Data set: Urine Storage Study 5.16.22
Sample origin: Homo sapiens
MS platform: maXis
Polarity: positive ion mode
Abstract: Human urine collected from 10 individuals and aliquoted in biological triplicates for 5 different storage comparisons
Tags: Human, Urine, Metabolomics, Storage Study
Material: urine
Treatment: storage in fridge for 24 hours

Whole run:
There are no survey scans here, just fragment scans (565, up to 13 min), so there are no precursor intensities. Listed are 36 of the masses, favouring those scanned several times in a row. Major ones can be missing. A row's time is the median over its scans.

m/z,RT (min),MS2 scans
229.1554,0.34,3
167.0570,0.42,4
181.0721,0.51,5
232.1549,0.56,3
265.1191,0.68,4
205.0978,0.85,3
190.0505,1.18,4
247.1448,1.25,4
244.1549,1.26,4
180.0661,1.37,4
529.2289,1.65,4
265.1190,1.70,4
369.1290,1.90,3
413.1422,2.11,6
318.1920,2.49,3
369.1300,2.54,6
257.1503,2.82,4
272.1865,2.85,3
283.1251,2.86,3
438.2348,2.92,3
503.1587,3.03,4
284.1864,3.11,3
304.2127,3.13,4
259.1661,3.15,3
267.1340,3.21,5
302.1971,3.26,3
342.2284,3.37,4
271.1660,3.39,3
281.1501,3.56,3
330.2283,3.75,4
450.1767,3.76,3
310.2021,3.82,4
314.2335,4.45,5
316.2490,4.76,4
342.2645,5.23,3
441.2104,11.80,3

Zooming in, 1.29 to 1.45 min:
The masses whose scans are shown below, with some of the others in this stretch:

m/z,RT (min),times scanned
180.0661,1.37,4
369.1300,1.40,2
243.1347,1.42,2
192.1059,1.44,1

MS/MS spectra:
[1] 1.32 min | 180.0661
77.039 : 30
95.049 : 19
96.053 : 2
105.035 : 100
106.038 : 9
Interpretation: Tentative composition C9H10NO3+. This spectrum alone may not be enough to confirm it. Confidence 0.68.
Peak formulas, by exact mass:
- 77.039 = C6H5+
- 95.049 = C6H7O+ loss of C3H3NO2
- 105.035 = C7H5O+ loss of C2H5NO2

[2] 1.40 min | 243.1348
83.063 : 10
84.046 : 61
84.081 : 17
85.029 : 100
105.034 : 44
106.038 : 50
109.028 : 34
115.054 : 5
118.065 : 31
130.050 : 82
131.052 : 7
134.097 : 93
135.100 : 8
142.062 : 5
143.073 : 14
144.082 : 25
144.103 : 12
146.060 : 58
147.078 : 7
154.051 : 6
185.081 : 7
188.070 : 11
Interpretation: Tentative composition C11H19N2O4+. A better scan would help confirm this. Confidence 0.70.
Peak formulas, by exact mass:
- 84.081 = C5H10N+
- 85.029 = C4H5O2+
- 105.034 = C7H5O+
- 109.028 = C6H5O2+
- 115.054 = C9H7+
- 118.065 = C8H8N+
- 130.050 = C5H8NO3+
- 134.097 = C9H12N+
- 143.073 = C10H9N+•
- 144.082 = C10H10N+
- 144.103 = C7H14NO2+ loss of C4H5NO2
- 146.060 = C9H8NO+
- 154.051 = C7H8NO3+ loss of C4H11NO
- 185.081 = C9H13O4+ loss of C2H6N2

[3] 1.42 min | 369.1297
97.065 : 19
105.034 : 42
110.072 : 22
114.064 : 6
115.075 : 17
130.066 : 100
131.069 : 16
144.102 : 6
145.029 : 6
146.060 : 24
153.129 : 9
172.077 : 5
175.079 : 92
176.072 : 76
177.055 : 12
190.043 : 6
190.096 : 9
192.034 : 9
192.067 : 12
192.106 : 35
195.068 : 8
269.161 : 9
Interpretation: Tentative composition C16H21N2O8+. This spectrum alone may not be enough to confirm it. Confidence 0.56.
Candidates for C16H17NO8 [M+NH4]+, with the chance of each:
- 0.18 Indolylacetylglucuronide, O=C(Cc1c[nH]c2ccccc12)OC1OC(C(=O)O)C(O)C(O)C1O
- 0.82 something else
Peak formulas, by exact mass:
- 97.065 = C6H9O+
- 105.034 = C7H5O+
- 130.066 = C9H8N+
- 144.102 = C7H14NO2+
- 145.029 = C9H5O2+
- 146.060 = C9H8NO+
- 153.129 = C10H17O+
- 172.077 = C11H10NO+
- 176.072 = C10H10NO2+
- 177.055 = C10H9O3+
- 192.067 = C10H10NO3+

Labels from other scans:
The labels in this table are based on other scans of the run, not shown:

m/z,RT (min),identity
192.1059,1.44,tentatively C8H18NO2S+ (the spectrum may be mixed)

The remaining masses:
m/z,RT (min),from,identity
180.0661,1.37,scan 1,tentatively C9H10NO3+
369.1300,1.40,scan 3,tentatively C16H21N2O8+
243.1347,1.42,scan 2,tentatively C11H19N2O4+